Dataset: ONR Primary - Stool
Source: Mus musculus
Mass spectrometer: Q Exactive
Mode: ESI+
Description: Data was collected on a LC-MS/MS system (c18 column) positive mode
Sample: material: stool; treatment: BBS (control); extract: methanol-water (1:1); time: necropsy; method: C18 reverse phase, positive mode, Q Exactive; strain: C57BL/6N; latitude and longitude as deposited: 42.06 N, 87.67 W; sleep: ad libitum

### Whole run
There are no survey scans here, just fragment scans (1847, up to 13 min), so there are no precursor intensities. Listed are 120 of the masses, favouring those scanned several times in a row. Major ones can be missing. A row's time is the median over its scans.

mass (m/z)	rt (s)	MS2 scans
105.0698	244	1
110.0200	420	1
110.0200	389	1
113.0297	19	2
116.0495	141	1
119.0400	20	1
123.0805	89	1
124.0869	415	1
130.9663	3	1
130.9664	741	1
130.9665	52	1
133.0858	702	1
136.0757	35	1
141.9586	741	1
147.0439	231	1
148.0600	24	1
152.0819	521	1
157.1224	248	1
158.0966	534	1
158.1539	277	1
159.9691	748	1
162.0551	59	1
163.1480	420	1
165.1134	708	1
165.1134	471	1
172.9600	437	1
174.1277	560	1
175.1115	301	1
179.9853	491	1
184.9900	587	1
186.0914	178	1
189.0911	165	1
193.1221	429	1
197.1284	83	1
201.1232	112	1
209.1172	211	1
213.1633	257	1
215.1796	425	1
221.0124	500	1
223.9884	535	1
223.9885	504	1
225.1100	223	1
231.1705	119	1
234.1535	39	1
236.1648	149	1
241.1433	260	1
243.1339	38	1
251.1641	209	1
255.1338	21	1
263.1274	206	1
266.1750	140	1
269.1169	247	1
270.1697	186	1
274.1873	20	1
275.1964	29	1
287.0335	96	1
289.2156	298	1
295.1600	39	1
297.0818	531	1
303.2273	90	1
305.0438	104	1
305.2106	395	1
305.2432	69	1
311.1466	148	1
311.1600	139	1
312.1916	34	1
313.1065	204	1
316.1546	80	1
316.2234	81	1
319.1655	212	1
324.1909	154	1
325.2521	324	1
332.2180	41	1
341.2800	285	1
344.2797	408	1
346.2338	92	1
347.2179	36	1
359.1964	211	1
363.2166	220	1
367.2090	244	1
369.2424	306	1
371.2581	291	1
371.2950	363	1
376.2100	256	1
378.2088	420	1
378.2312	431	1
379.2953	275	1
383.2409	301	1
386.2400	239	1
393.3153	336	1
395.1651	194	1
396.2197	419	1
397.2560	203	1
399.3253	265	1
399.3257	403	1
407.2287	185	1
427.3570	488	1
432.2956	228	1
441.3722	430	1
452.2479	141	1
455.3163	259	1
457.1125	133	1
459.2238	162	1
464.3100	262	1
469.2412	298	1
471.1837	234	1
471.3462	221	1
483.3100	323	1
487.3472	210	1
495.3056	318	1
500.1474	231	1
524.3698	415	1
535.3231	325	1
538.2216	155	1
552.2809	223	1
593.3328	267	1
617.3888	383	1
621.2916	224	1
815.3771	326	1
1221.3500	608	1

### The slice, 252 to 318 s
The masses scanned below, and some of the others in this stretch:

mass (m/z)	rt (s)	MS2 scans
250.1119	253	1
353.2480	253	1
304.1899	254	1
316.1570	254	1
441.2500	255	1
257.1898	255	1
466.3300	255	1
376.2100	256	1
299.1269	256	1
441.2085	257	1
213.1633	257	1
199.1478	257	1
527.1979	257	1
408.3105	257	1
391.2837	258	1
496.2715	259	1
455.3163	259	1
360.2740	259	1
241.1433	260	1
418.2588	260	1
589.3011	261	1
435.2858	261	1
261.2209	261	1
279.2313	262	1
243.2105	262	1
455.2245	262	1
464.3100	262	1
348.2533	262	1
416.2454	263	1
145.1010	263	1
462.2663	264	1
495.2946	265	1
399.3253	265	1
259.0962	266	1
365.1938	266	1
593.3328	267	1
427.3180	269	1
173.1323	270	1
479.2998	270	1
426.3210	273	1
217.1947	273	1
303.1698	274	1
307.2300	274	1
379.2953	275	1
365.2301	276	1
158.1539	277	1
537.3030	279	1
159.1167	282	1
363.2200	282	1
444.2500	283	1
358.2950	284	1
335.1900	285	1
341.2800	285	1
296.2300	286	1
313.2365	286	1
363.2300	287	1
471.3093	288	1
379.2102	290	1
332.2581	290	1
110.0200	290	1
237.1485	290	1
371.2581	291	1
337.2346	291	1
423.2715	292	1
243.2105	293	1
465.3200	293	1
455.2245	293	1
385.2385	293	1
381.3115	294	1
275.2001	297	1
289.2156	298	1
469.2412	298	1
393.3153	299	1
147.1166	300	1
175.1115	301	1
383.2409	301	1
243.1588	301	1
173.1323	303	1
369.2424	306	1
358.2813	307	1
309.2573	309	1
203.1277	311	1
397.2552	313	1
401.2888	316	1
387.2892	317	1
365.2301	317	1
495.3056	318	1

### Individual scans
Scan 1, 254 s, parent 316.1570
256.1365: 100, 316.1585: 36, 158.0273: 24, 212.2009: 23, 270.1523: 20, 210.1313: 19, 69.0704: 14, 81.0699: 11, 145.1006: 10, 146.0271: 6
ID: Best ion formula, uncertain: C15H26NO4S+. This scan alone may not settle the call. Confidence 0.74.
Fragment ions: 69.0704 = C5H9+; 81.0699 = C6H9+; 145.1006 = C11H13+; 146.0271 = C5H8NO2S+ (C10H18O2 lost); 158.0273 = C6H8NO2S+ (C9H18O2 lost); 210.1313 = C12H20NS+ (C3H6O4 lost); 212.2009 = C13H26NO+ (C2O3S lost); 256.1365 = C13H22NO2S+ (C2H4O2 lost); 270.1523 = C14H24NO2S+ (CH2O2 lost); 316.1585 = C15H26NO4S+ (precursor)

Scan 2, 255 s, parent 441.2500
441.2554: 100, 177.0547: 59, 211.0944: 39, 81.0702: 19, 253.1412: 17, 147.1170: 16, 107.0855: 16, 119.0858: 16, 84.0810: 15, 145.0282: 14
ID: Ranked ion formulas (unconfirmed): C24H33N4O4+, score 0.29. By mass alone: 147.1170 C11H15+, 119.0858 C9H11+, 107.0855 C8H11+, 84.0810 C5H10N+, 81.0702 C6H9+.

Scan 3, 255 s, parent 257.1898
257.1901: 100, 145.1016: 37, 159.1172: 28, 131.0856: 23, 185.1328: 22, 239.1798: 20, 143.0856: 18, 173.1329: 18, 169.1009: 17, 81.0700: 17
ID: Precursor loses H2O to 239.1798. By mass alone: 173.1329 C13H17+, 169.1009 C13H13+, 159.1172 C12H15+, 145.1016 C11H13+, 143.0856 C11H11+, 131.0856 C10H11+, 81.0700 C6H9+.

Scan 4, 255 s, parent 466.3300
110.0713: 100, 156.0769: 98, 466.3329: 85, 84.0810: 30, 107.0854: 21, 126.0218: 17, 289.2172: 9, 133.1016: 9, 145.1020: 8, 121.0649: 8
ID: By mass alone: 156.0769 C6H10N3O2+, 133.1016 C10H13+, 121.0649 C8H9O+, 110.0713 C5H8N3+, 107.0854 C8H11+, 84.0810 C5H10N+.

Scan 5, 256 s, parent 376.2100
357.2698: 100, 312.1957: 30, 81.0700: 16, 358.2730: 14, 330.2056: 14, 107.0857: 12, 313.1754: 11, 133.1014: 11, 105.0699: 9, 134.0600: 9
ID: Best ion formula, uncertain: C21H30NO5+. This scan alone may not settle the call. Much of the strong signal is not assigned to this ion.

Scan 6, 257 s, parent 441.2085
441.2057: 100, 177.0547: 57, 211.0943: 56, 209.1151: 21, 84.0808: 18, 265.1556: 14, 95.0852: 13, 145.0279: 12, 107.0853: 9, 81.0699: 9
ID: By mass alone: 107.0853 C8H11+, 95.0852 C7H11+, 84.0808 C5H10N+, 81.0699 C6H9+.

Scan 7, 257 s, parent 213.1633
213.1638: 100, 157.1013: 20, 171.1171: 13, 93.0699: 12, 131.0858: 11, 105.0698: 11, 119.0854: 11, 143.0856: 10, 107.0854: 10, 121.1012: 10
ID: Possibly a dimer of the ion at 107.0854. Precursor loses C3H6 to 171.1171, C4H8 to 157.1013. By mass alone: 171.1171 C13H15+, 157.1013 C12H13+, 143.0856 C11H11+, 131.0858 C10H11+, 121.1012 C9H13+, 119.0854 C9H11+, 107.0854 C8H11+, 105.0698 C8H9+, 93.0699 C7H9+.

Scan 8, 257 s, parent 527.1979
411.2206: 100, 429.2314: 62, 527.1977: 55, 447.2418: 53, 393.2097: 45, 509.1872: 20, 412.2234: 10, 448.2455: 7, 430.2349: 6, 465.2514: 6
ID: Precursor loses H2O to 509.1872, SO3 to 447.2418.

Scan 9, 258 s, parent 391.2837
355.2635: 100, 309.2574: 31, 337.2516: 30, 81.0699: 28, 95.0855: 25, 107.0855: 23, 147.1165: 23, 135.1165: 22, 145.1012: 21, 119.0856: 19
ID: C24H39O4+; most likely C24H38O4 as [M+H]+. No structure assigned. Confidence 0.91. Class: Steroids and steroid derivatives.
Fragment ions: 81.0699 = C6H9+; 95.0855 = C7H11+; 107.0855 = C8H11+; 119.0856 = C9H11+; 135.1165 = C10H15+; 145.1012 = C11H13+; 147.1165 = C11H15+; 309.2574 = C23H33+; 337.2516 = C24H33O+ (3 H2O lost); 355.2635 = C24H35O2+ (2 H2O lost)

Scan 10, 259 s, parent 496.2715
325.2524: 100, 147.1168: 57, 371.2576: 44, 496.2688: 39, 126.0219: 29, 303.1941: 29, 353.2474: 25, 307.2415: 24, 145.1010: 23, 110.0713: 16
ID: C26H42NO6S+; most likely C26H41NO6S as [M+H]+. No structure assigned. Confidence 0.82.
Fragment ions: 126.0219 = C2H8NO3S+; 145.1010 = C11H13+; 147.1168 = C11H15+; 303.1941 = C19H27O3+ (C7H15NO3S lost); 307.2415 = C23H31+; 325.2524 = C23H33O+ (C3H9NO5S lost); 353.2474 = C24H33O2+; 371.2576 = C24H35O3+ (C2H7NO3S lost); 496.2688 = C26H42NO6S+ (precursor)

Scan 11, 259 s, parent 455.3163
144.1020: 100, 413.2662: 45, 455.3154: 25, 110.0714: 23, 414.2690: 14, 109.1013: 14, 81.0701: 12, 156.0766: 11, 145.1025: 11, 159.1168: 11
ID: Composition C29H43O4+; not identified further. This scan alone may not settle the call.

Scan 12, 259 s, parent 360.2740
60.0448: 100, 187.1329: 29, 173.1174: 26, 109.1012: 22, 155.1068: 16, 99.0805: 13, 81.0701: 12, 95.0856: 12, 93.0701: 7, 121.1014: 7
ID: C19H38NO5+; most likely C19H37NO5 as [M+H]+. No structure assigned. Confidence 0.78.
Fragment ions: 60.0448 = C2H6NO+; 81.0701 = C6H9+; 93.0701 = C7H9+; 95.0856 = C7H11+; 99.0805 = C6H11O+; 109.1012 = C8H13+; 121.1014 = C9H13+; 155.1068 = C9H15O2+; 173.1174 = C9H17O3+ (C10H21NO2 lost); 187.1329 = C10H19O3+ (C9H19NO2 lost)

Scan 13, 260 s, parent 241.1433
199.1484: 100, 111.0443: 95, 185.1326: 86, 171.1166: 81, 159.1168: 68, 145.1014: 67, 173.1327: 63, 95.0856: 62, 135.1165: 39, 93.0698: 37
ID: C13H21O4+; most likely C13H20O4 as [M+H]+. No structure assigned. Confidence 0.91.
Fragment ions: 93.0698 = C7H9+ (C6H12O4 lost); 95.0856 = C7H11+ (C6H10O4 lost); 111.0443 = C6H7O2+ (C7H14O2 lost); 135.1165 = C10H15+ (C3H6O4 lost); 145.1014 = C11H13+; 159.1168 = C12H15+

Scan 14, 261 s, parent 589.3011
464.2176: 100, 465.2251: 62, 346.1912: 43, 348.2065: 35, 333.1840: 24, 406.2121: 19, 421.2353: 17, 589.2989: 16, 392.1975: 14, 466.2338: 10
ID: C33H41N4O6+; most likely C33H40N4O6 as [M+H]+. No structure assigned. Confidence 0.84. Class: Tetrapyrroles and derivatives.
Ranked candidates for C33H40N4O6 [M+H]+: CC=C1C(=CC2=NC(=Cc3[nH]c(CC4NC(=O)C(CC)=C4C)c(C)c3CCC(=O)O)C(CCC(=O)O)=C2C)NC(=O)C1C (in silico) 0.10; something else 0.90
Fragment ions: 333.1840 = C23H25O2+; 346.1912 = C22H24N3O+; 348.2065 = C22H26N3O+; 392.1975 = C23H26N3O3+ (C10H15NO3 lost); 406.2121 = C24H28N3O3+ (C9H13NO3 lost); 421.2353 = C25H31N3O3+•; 464.2176 = C26H30N3O5+ (C7H11NO lost); 466.2338 = C26H32N3O5+ (C7H9NO lost); 589.2989 = C33H41N4O6+ (precursor)

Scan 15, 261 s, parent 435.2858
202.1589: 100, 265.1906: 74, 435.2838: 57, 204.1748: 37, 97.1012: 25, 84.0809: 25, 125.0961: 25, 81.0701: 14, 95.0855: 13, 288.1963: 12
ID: Ranked ion formulas (unconfirmed): C24H39N2O5+, score 0.69. Under C24H39N2O5+: assigned product ions: 288.1963 C18H26NO2+, 265.1906 C15H25N2O2+, 204.1748 C14H22N+, 202.1589 C14H20N+, 125.0961 C8H13O+, 97.1012 C7H13+, 95.0855 C7H11+, 84.0809 C5H10N+, 81.0701 C6H9+.

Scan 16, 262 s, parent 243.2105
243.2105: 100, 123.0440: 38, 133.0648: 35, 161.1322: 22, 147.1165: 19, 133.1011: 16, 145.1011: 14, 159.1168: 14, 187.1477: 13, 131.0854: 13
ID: Composition C18H27+; not identified further. Confidence 1.00.
Fragment ions: 131.0854 = C10H11+ (C8H16 lost); 133.1011 = C10H13+ (C8H14 lost); 145.1011 = C11H13+ (C7H14 lost); 147.1165 = C11H15+ (C7H12 lost); 159.1168 = C12H15+ (C6H12 lost); 161.1322 = C12H17+ (C6H10 lost); 187.1477 = C14H19+ (C4H8 lost); 243.2105 = C18H27+ (precursor)

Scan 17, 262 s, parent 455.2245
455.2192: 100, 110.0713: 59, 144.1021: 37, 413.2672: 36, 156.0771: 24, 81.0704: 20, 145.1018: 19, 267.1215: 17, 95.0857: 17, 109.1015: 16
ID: By mass alone: 145.1018 C11H13+, 144.1021 C7H14NO2+, 110.0713 C5H8N3+, 109.1015 C8H13+, 95.0857 C7H11+, 81.0704 C6H9+.

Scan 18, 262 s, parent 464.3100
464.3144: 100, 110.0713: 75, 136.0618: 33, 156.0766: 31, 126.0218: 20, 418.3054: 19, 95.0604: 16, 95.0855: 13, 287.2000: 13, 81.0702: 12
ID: Best ion formula, uncertain: C25H42N3O5+. This scan alone may not settle the call. Confidence 0.87.
Fragment ions: 81.0702 = C6H9+; 95.0604 = C5H7N2+; 95.0855 = C7H11+; 110.0713 = C5H8N3+; 156.0766 = C6H10N3O2+; 287.2000 = C19H27O2+ (C6H15N3O3 lost); 418.3054 = C24H40N3O3+ (CH2O2 lost); 464.3144 = C25H42N3O5+ (precursor)

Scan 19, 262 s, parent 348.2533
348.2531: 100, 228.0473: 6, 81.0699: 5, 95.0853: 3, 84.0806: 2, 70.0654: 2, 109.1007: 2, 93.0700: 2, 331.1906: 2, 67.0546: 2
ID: Best ion formula, uncertain: C21H34NO3+. Confidence 0.75.
Fragment ions: 67.0546 = C5H7+; 70.0654 = C4H8N+; 81.0699 = C6H9+; 84.0806 = C5H10N+; 93.0700 = C7H9+; 95.0853 = C7H11+; 109.1007 = C8H13+; 348.2531 = C21H34NO3+ (precursor)

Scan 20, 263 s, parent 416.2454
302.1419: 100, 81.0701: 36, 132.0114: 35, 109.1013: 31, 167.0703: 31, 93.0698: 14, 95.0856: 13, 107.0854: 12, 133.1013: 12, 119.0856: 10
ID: Best ion formula, uncertain: C21H38NO5S+. This scan alone may not settle the call. Confidence 0.86.
Fragment ions: 81.0701 = C6H9+; 93.0698 = C7H9+; 95.0856 = C7H11+; 107.0854 = C8H11+; 109.1013 = C8H13+; 119.0856 = C9H11+; 132.0114 = C4H6NO2S+; 133.1013 = C10H13+; 167.0703 = C9H11O3+; 302.1419 = C14H24NO4S+ (C7H14O lost)

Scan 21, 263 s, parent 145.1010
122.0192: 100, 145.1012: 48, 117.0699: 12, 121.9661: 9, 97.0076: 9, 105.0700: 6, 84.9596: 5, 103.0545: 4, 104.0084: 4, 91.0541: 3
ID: Composition C11H13+; not identified further. May be an in-source fragment. Much of the strong signal is not assigned to this ion.

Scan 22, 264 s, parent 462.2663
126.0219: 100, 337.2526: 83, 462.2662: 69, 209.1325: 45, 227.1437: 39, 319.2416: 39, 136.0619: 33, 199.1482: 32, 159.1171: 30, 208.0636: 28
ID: Best ion formula, uncertain: C26H40NO4S+. Confidence 0.64.
Fragment ions: 126.0219 = C2H8NO3S+; 159.1171 = C12H15+; 199.1482 = C15H19+; 208.0636 = C7H14NO4S+; 209.1325 = C16H17+; 227.1437 = C16H19O+; 319.2416 = C24H31+; 337.2526 = C24H33O+ (C2H7NO3S lost); 462.2662 = C26H40NO4S+ (precursor)

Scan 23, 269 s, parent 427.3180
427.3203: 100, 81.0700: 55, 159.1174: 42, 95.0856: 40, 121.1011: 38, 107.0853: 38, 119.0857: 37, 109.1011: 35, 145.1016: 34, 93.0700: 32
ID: Ranked ion formulas (unconfirmed): C23H43N2O5+, score 0.15. By mass alone: 159.1174 C12H15+, 145.1016 C11H13+, 121.1011 C9H13+, 119.0857 C9H11+, 109.1011 C8H13+, 107.0853 C8H11+, 95.0856 C7H11+, 93.0700 C7H9+, 81.0700 C6H9+.

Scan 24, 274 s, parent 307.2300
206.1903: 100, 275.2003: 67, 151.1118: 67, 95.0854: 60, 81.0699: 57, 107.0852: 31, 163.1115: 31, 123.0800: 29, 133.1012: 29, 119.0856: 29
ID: By mass alone: 107.0852 C8H11+, 95.0854 C7H11+, 81.0699 C6H9+.

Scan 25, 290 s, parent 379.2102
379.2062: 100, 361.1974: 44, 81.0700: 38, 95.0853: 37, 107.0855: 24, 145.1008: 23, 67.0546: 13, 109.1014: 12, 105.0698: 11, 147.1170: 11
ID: By mass alone: 147.1170 C11H15+, 145.1008 C11H13+, 109.1014 C8H13+, 107.0855 C8H11+, 105.0698 C8H9+, 95.0853 C7H11+, 81.0700 C6H9+, 67.0546 C5H7+.

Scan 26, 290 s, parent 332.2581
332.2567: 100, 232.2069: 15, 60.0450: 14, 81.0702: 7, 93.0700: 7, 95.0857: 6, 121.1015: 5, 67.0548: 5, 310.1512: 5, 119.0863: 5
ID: Composition C21H34NO2+; not identified further. This scan alone may not settle the call. Confidence 0.91.
Fragment ions: 60.0450 = C2H6NO+; 67.0548 = C5H7+; 81.0702 = C6H9+; 93.0700 = C7H9+; 95.0857 = C7H11+; 119.0863 = C9H11+; 121.1015 = C9H13+; 232.2069 = C16H26N+ (C5H8O2 lost); 332.2567 = C21H34NO2+ (precursor)

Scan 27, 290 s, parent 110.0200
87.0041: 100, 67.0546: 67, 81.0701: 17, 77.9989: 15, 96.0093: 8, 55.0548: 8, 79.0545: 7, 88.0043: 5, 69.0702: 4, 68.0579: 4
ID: Unassigned.

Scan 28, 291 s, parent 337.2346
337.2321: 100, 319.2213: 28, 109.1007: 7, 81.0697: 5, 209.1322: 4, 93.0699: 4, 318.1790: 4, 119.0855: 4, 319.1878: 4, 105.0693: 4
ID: By mass alone: 119.0855 C9H11+, 109.1007 C8H13+, 105.0693 C8H9+, 93.0699 C7H9+, 81.0697 C6H9+.

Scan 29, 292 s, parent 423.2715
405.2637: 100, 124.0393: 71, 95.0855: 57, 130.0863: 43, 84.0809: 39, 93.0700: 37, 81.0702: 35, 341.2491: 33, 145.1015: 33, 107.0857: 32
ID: By mass alone: 145.1015 C11H13+, 130.0863 C6H12NO2+, 124.0393 C6H6NO2+, 107.0857 C8H11+, 95.0855 C7H11+, 93.0700 C7H9+, 84.0809 C5H10N+, 81.0702 C6H9+.

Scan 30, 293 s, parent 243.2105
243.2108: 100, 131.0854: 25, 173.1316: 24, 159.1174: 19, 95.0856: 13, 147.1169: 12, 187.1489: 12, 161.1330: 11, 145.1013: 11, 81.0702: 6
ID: Precursor loses C4H8 to 187.1489. By mass alone: 161.1330 C12H17+, 159.1174 C12H15+, 147.1169 C11H15+, 145.1013 C11H13+, 131.0854 C10H11+, 95.0856 C7H11+, 81.0702 C6H9+.

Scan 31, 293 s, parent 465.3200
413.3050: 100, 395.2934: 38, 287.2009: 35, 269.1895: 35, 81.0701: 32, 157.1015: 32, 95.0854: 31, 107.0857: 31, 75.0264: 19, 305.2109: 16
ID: By mass alone: 157.1015 C12H13+, 107.0857 C8H11+, 95.0854 C7H11+, 81.0701 C6H9+.

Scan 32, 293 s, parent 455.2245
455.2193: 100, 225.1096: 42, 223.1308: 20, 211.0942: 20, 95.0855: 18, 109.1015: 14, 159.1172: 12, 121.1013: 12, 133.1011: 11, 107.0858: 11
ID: Ranked ion formulas (unconfirmed): C21H36NaO9+, score 0.30. By mass alone: 159.1172 C12H15+, 133.1011 C10H13+, 121.1013 C9H13+, 109.1015 C8H13+, 107.0858 C8H11+, 95.0855 C7H11+.

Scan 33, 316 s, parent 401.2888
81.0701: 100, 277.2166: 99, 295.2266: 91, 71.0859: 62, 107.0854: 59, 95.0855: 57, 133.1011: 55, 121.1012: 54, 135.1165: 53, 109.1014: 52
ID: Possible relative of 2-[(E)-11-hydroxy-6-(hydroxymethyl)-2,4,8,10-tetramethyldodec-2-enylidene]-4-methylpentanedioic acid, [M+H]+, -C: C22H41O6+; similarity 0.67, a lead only. Ranked ion formulas (unconfirmed): C22H41O6+, score 0.76. Top candidate: [M+H]+ of C22H40O6. Under C22H41O6+: assigned ions: 295.2266 C18H31O3+, 135.1165 C10H15+, 133.1011 C10H13+, 121.1012 C9H13+, 109.1014 C8H13+, 107.0854 C8H11+, 95.0855 C7H11+, 81.0701 C6H9+, 71.0859 C5H11+.

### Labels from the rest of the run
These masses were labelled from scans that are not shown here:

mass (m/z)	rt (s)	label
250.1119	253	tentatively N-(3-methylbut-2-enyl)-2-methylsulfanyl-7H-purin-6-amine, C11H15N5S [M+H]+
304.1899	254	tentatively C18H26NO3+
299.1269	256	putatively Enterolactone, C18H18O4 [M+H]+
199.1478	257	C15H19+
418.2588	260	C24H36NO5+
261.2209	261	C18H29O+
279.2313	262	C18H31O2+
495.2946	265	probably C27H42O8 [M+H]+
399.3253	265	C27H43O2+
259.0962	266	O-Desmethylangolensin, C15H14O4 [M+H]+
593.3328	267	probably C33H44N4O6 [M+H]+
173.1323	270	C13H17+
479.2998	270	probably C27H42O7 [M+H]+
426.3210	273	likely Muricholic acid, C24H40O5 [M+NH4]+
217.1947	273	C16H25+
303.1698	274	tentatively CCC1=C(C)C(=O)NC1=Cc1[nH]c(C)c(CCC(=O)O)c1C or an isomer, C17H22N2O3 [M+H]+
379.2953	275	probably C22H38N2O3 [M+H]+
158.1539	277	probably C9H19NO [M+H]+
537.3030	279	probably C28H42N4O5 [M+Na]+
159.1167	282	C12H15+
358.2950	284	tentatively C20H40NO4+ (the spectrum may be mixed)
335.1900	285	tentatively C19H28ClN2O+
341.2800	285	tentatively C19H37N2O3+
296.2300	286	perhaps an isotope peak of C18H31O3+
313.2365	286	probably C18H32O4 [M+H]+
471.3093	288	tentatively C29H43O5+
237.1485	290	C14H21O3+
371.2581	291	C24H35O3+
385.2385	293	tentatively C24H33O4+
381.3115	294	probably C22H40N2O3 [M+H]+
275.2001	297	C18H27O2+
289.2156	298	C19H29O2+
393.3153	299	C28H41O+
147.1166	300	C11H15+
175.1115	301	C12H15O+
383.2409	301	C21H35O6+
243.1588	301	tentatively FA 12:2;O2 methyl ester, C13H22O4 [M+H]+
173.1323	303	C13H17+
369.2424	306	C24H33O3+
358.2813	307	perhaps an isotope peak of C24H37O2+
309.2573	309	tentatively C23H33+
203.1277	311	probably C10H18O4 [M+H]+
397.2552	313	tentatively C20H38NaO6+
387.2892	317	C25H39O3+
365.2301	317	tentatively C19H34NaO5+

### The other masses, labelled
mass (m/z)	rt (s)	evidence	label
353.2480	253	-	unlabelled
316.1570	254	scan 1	tentatively C15H26NO4S+
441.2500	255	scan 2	unlabelled
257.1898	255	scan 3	unlabelled
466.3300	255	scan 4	unlabelled
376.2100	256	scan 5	tentatively C21H30NO5+ (the spectrum may be mixed)
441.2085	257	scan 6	unlabelled
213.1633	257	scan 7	unlabelled
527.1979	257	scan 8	unlabelled
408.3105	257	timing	probably [M+NH4]+ of the molecule that gives 391.2837 (C24H38O4)
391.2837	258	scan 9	probably C24H38O4 [M+H]+
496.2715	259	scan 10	probably C26H41NO6S [M+H]+
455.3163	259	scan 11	probably C29H43O4+
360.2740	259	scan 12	probably C19H37NO5 [M+H]+
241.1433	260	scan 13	probably C13H20O4 [M+H]+
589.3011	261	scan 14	probably C33H40N4O6 [M+H]+
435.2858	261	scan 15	unlabelled
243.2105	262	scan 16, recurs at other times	C18H27+ (perhaps background, or a peak's tail)
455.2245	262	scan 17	unlabelled
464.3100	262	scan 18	tentatively C25H42N3O5+
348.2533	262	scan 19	tentatively C21H34NO3+
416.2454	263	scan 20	tentatively C21H38NO5S+
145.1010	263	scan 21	probably C11H13+ (the spectrum may be mixed)
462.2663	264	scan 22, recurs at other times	tentatively C26H40NO4S+ (perhaps background, or a peak's tail)
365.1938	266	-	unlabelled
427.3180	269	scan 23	unlabelled
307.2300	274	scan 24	unlabelled
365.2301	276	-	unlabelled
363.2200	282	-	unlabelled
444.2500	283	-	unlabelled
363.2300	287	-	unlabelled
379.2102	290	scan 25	unlabelled
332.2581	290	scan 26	probably C21H34NO2+
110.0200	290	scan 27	unlabelled
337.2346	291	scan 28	unlabelled
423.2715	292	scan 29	unlabelled
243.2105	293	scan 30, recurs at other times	unlabelled (perhaps background, or a peak's tail)
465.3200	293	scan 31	unlabelled
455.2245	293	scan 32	unlabelled
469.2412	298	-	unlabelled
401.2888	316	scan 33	unlabelled
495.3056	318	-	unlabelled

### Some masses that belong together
- At 258 s, 2 masses probably come from one molecule, C24H38O4: 391.2837 [M+H]+ and 408.3105 [M+NH4]+.